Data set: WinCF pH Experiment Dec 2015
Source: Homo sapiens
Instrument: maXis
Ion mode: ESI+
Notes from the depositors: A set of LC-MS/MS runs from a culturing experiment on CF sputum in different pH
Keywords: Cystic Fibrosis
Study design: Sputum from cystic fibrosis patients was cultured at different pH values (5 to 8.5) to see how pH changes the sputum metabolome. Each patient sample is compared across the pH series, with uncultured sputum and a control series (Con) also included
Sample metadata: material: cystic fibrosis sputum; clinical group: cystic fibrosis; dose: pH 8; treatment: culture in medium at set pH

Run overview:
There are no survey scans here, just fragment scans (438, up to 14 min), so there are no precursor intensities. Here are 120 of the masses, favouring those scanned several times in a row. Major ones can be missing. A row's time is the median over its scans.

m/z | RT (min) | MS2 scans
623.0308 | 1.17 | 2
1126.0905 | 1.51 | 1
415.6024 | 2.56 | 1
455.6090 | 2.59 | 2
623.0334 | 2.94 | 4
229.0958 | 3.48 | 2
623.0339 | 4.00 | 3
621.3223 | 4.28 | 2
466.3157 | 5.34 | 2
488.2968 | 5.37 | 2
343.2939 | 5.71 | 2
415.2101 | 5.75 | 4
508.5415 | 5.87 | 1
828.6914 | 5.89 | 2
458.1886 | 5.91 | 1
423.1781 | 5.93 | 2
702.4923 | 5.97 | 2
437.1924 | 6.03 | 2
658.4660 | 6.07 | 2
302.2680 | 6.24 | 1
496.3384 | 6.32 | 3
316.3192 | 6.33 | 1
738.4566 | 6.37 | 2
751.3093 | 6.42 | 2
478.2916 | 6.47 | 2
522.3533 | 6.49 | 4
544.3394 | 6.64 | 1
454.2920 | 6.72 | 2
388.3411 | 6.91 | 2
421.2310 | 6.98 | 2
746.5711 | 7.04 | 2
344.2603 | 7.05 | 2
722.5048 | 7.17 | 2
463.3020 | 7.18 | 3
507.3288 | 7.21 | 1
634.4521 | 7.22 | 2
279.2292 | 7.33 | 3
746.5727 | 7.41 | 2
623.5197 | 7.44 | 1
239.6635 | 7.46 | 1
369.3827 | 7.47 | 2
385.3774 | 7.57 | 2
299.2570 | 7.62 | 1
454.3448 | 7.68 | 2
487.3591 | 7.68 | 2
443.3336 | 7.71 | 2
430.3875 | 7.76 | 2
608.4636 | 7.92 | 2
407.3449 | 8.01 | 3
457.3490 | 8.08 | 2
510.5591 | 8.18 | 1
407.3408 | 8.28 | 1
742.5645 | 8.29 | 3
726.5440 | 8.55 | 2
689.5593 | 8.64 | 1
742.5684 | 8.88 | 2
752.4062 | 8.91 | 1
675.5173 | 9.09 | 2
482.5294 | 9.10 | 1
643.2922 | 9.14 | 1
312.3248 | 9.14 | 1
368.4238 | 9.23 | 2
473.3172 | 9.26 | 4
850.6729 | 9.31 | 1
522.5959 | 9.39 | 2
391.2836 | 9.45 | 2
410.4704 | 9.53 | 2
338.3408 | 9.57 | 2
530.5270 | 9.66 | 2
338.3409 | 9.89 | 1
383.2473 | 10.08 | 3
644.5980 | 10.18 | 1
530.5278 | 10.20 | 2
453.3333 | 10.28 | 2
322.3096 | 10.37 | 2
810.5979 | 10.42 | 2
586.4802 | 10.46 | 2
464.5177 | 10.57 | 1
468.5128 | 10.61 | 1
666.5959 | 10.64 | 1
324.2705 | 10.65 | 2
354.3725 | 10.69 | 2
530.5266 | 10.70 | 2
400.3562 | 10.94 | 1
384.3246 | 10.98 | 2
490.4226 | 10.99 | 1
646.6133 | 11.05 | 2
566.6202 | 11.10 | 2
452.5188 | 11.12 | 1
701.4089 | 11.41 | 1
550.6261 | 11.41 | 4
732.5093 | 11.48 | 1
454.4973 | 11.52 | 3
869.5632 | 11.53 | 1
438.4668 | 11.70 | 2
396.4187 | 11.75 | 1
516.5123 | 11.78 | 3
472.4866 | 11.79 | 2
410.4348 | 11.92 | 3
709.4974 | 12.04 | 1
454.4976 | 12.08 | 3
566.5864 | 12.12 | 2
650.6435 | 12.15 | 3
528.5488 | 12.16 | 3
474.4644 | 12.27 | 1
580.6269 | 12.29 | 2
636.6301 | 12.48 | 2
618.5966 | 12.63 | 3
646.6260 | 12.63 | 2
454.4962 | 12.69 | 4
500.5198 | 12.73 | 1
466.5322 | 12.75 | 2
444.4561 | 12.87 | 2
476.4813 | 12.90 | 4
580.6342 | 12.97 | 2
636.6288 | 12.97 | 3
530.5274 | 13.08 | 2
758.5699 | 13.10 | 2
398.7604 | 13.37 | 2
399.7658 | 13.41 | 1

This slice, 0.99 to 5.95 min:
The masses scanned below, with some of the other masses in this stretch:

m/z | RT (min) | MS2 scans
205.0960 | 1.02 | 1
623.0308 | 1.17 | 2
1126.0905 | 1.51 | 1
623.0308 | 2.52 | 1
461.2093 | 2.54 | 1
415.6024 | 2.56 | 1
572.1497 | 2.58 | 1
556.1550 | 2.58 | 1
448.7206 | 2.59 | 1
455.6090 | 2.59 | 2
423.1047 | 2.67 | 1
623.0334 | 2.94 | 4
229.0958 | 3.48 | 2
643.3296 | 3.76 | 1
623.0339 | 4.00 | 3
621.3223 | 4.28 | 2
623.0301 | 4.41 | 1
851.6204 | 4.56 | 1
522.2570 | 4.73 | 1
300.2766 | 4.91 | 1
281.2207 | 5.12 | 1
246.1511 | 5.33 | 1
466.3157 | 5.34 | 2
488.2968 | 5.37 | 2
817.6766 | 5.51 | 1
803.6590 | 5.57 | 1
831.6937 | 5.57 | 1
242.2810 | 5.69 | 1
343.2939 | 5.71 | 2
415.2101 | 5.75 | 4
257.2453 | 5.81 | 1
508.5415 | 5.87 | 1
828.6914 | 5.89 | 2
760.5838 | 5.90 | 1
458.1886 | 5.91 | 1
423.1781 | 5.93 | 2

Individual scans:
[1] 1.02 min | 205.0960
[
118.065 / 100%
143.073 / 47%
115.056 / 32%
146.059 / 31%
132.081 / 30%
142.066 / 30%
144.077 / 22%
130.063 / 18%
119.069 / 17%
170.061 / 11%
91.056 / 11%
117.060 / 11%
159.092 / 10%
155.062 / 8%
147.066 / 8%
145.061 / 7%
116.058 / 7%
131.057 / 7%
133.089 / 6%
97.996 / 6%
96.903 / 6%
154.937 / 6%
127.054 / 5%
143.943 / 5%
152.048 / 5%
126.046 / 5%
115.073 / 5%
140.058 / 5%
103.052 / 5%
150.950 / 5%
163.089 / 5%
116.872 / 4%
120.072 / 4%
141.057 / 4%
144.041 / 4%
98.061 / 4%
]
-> C11H13N2O2+; most likely C11H12N2O2 as [M+H]+. No structure assigned. A better scan would help confirm this.
Peak formulas, by exact mass:
  118.065 C8H8N+
  127.054 C10H7+
  132.081 C9H10N+
  142.066 C10H8N+
  143.073 C10H9N+•
  146.059 C9H8NO+
  152.048 C11H6N+
  159.092 C10H11N2+

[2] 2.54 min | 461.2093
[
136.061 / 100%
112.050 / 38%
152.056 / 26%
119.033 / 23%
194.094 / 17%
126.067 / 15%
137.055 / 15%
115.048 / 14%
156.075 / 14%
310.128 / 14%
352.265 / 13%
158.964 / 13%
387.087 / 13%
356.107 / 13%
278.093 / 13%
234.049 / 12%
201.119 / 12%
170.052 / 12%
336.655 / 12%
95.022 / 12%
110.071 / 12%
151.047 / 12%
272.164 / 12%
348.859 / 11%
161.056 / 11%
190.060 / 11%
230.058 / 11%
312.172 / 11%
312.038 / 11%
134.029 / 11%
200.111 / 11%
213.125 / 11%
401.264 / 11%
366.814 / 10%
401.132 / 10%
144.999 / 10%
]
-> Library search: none. Formula: undetermined.

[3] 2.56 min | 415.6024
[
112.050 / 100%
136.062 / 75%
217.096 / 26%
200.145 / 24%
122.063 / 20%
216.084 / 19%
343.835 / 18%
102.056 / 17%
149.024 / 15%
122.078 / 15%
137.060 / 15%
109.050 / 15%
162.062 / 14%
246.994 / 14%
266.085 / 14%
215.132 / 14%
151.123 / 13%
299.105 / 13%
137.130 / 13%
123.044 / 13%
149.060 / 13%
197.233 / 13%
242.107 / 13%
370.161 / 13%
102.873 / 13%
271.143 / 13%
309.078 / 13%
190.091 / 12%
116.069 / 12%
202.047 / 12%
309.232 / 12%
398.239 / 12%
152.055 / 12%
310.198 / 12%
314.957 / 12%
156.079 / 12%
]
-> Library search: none. Formula: undetermined. Low-mass fragments fit 151.123 C9H15N2+, 123.044 C7H7O2+, 102.056 C4H8NO2+.

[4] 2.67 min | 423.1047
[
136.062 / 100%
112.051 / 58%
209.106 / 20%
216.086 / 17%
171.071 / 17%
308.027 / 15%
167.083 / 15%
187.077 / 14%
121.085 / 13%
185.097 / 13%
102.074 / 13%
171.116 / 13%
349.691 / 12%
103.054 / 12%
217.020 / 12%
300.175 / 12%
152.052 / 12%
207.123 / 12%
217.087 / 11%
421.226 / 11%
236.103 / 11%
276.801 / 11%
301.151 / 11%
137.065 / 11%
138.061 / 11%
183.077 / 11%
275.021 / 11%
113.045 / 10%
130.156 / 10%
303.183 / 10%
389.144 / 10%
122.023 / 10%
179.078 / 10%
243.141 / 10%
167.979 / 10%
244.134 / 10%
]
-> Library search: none. Formula: undetermined. Low-mass fragments fit 171.116 C13H15+, 121.085 C5H13O3+, 103.054 C8H7+.

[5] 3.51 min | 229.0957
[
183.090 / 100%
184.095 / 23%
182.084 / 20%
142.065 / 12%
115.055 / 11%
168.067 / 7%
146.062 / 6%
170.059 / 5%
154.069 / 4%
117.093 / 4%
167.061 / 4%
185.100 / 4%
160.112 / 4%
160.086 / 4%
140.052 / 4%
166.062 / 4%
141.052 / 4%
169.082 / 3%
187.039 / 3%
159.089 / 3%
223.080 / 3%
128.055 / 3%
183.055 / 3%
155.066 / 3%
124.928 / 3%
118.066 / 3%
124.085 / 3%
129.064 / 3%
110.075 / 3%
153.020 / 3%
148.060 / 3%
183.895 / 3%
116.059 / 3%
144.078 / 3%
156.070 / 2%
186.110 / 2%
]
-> C13H13N2O2+; most likely C13H12N2O2 as [M+H]+. No structure assigned. A better scan would help confirm this.
Peak formulas, by exact mass:
  115.055 C9H7+
  142.065 C10H8N+
  170.059 C11H8NO+
  182.084 C12H10N2+•
  183.090 C12H11N2+

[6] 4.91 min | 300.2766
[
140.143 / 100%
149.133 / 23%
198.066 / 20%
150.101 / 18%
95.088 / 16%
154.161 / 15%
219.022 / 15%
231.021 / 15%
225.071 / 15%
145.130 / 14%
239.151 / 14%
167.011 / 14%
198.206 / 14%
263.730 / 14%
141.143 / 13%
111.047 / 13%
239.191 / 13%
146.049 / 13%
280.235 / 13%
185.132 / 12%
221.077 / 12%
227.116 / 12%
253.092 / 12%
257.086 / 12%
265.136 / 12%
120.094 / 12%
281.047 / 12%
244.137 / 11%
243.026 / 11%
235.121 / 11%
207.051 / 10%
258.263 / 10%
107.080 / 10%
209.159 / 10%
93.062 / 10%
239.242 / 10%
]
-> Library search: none. Formula: undetermined.

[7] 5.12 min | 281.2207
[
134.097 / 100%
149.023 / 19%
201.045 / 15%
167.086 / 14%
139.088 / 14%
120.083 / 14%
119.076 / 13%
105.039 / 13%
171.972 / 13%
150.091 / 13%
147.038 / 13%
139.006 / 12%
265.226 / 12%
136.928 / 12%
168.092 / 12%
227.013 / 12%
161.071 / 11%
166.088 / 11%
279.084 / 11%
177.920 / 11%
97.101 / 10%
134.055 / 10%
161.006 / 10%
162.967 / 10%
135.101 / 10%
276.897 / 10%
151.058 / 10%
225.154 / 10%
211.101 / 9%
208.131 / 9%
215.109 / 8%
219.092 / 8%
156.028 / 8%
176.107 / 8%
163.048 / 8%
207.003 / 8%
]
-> C16H29N2O2+; most likely C16H28N2O2 as [M+H]+. No structure assigned. Some main peaks are unassigned, so the spectrum may be mixed.

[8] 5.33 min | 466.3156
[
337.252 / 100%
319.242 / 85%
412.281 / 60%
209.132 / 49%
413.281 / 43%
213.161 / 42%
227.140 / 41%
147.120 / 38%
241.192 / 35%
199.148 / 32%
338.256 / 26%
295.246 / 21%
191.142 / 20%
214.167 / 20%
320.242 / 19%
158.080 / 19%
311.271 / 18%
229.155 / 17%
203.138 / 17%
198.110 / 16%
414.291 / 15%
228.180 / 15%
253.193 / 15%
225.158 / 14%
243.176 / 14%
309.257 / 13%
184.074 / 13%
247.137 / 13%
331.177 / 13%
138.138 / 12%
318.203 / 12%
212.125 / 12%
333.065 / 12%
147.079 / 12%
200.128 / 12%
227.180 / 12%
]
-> Likely glycocholic acid, CC(CCC(=O)NCC(=O)O)C1CCC2C3C(O)CC4CC(O)CCC4(C)C3CC(O)C12C (C26H43NO6, [M+H]+). Likely class: Steroids and steroid derivatives. A better scan would help confirm this.
Peak formulas, by exact mass:
  147.079 C10H11O+
  158.080 C7H12NO3+
  191.142 C13H19O+
  199.148 C15H19+
  200.128 C10H18NO3+
  209.132 C16H17+
  253.193 C19H25+
  309.257 C23H33+
  311.271 C23H35+
  318.203 C19H28NO3+
  319.242 C24H31+
  320.242 C16H34NO5+
  337.252 C24H33O+
  412.281 C26H38NO3+
Candidates for C26H43NO6 [M+H]+, with the chance of each:
  glycocholic acid, CC(CCC(=O)NCC(=O)O)C1CCC2C3C(O)CC4CC(O)CCC4(C)C3CC(O)C12C (0.83)
  other (0.17)

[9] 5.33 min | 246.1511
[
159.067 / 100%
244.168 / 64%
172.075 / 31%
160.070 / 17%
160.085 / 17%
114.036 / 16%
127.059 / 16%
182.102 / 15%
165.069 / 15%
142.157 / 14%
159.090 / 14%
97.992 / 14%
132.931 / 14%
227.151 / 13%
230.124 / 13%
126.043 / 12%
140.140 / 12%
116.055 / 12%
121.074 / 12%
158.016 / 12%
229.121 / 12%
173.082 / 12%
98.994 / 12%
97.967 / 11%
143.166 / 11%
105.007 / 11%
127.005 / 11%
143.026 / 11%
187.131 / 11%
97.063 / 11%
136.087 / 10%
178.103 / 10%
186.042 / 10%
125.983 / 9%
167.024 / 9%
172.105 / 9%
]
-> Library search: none. Formula: undetermined.

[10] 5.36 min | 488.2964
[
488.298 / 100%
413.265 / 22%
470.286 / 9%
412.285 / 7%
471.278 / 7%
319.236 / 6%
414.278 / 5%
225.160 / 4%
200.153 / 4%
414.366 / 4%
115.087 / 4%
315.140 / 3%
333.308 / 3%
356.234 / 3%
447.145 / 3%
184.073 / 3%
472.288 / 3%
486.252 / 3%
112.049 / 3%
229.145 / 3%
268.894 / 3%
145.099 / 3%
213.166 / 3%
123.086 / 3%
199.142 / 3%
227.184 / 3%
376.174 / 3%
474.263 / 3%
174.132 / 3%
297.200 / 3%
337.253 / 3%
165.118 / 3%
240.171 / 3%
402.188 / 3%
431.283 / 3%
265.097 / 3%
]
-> Elutes with scan 8, and the two masses fit one molecule, C26H43NO6, as [M+H]+ there and [M+Na]+ here. The ion is then C26H43NNaO6+.
Peak formulas, by exact mass:
  229.145 C15H19NO+•
  240.171 C15H23NNa+
  337.253 C24H33O+
  376.174 C18H27NNaO6+
  402.188 C20H29NNaO6+
  412.285 C26H38NO3+
  413.265 C24H38NaO4+
  414.278 C26H38O4+•
  470.286 C26H41NNaO5+
  488.298 precursor

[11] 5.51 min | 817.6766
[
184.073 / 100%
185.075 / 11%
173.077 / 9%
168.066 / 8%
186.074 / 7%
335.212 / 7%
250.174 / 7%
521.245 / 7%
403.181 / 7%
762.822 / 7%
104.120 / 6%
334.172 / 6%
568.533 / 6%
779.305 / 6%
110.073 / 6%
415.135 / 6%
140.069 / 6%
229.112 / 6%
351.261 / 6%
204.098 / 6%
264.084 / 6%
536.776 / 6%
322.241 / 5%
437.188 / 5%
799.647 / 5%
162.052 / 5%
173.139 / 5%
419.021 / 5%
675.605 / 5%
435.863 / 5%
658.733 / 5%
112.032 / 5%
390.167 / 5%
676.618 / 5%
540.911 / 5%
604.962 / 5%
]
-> A weak lead: PC O-38:2, C46H90NO7P, [M+NH4]+.
Peak formulas, by exact mass:
  140.069 C7H10NO2+
  168.066 C8H10NO3+
  351.261 C20H35N2O3+
  676.618 C43H82NO4+

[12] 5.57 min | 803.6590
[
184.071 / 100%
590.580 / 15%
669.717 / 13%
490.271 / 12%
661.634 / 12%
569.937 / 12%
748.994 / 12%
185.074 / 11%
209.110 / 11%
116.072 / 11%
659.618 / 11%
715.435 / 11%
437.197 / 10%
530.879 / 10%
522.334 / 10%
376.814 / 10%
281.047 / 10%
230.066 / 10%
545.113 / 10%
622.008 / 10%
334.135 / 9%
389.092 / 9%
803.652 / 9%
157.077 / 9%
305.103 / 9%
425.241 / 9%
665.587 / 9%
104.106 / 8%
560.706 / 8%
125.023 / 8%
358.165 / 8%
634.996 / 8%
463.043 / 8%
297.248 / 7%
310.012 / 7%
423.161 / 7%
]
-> Probably SM 40:0;O4, C45H93N2O8P, as [M+H-H2O]+.
Peak formulas, by exact mass:
  104.106 C5H14NO+
  125.023 C6H5O3+
  803.652 precursor

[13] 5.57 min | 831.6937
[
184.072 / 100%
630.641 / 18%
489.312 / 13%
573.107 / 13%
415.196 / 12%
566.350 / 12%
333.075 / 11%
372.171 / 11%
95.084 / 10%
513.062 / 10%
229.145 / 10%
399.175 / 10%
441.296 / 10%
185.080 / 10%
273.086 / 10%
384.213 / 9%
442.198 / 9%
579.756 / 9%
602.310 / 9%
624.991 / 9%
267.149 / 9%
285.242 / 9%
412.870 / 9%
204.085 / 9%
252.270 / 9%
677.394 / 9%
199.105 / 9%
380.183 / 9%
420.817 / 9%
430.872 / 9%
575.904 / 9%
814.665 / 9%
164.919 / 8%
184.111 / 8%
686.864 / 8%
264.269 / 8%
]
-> A weak lead: SM 42:1;O3, C47H95N2O7P, [M+H]+. A better scan would help confirm this.
Peak formulas, by exact mass:
  184.111 C13H14N+
  185.080 C9H13O4+
  264.269 C18H34N+
  285.242 C17H33O3+
  814.665 C47H93NO7P+

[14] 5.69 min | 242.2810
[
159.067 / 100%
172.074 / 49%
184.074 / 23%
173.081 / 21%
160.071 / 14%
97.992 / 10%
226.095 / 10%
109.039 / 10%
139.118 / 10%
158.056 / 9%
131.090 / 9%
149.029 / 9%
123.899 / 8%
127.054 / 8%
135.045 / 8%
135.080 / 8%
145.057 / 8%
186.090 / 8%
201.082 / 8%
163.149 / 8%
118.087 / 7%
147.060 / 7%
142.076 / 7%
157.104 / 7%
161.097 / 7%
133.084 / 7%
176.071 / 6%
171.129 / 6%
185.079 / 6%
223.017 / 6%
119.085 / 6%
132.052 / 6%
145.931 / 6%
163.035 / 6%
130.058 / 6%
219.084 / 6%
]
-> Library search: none. Formula: undetermined.

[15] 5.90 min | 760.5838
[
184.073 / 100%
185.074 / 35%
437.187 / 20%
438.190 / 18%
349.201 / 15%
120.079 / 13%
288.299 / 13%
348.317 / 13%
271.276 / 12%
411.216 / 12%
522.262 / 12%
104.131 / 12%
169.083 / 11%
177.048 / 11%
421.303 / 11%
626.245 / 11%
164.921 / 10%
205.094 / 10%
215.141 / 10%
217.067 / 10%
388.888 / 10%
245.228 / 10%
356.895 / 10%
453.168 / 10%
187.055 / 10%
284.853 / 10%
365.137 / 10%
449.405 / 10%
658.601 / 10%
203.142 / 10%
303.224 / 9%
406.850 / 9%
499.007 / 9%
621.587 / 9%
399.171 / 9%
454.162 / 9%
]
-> phosphatidylcholine; PC 34:1; C42H82NO8P; [M+H]+.
Peak formulas, by exact mass:
  203.142 C14H19O+
  215.141 C15H19O+
  349.201 C20H29O5+

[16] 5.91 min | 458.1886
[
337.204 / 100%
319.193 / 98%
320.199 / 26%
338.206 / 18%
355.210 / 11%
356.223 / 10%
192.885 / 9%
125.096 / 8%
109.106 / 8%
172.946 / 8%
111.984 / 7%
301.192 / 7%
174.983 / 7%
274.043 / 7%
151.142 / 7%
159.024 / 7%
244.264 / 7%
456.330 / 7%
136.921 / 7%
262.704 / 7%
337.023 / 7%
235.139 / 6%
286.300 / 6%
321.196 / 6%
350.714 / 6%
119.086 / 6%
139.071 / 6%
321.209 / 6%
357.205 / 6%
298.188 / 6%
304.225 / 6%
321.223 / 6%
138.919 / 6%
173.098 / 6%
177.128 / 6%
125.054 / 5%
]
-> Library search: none. Formula: undetermined. Low-mass fragments fit 125.096 C8H13O+, 119.086 C9H11+.

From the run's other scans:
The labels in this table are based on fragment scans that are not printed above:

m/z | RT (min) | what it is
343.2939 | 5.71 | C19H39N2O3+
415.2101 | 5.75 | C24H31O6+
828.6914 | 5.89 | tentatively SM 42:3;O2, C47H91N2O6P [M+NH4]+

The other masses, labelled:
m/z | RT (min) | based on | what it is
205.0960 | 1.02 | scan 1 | probably C11H12N2O2 [M+H]+
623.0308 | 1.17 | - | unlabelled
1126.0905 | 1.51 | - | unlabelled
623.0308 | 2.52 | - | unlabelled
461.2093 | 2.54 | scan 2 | unlabelled
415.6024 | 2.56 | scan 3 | unlabelled
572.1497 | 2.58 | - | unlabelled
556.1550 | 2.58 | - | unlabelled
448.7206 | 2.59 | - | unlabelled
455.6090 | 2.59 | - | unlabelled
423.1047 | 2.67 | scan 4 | unlabelled
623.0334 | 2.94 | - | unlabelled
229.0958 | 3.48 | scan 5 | probably C13H12N2O2 [M+H]+
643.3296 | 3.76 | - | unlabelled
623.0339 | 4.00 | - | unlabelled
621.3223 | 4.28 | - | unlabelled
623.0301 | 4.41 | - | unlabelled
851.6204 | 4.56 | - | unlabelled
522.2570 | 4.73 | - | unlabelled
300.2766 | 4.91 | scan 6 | unlabelled
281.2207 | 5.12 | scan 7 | probably C16H28N2O2 [M+H]+ (the spectrum may be mixed)
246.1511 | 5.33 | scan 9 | unlabelled
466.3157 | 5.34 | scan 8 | likely glycocholic acid, C26H43NO6 [M+H]+
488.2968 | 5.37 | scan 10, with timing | probably [M+Na]+ of the molecule that gives 466.3157 (likely glycocholic acid)
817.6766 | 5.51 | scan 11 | tentatively PC O-38:2, C46H90NO7P [M+NH4]+
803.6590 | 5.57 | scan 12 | likely SM 40:0;O4, C45H93N2O8P [M+H-H2O]+
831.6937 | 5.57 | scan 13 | tentatively SM 42:1;O3, C47H95N2O7P [M+H]+
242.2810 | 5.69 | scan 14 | unlabelled
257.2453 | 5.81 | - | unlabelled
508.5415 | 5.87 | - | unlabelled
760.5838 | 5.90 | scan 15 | PC 34:1, C42H82NO8P [M+H]+
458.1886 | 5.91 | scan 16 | unlabelled
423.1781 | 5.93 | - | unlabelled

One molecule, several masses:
- At 5.34 min, 2 masses probably come from one molecule, likely glycocholic acid (C26H43NO6): 466.3157 [M+H]+ and 488.2968 [M+Na]+.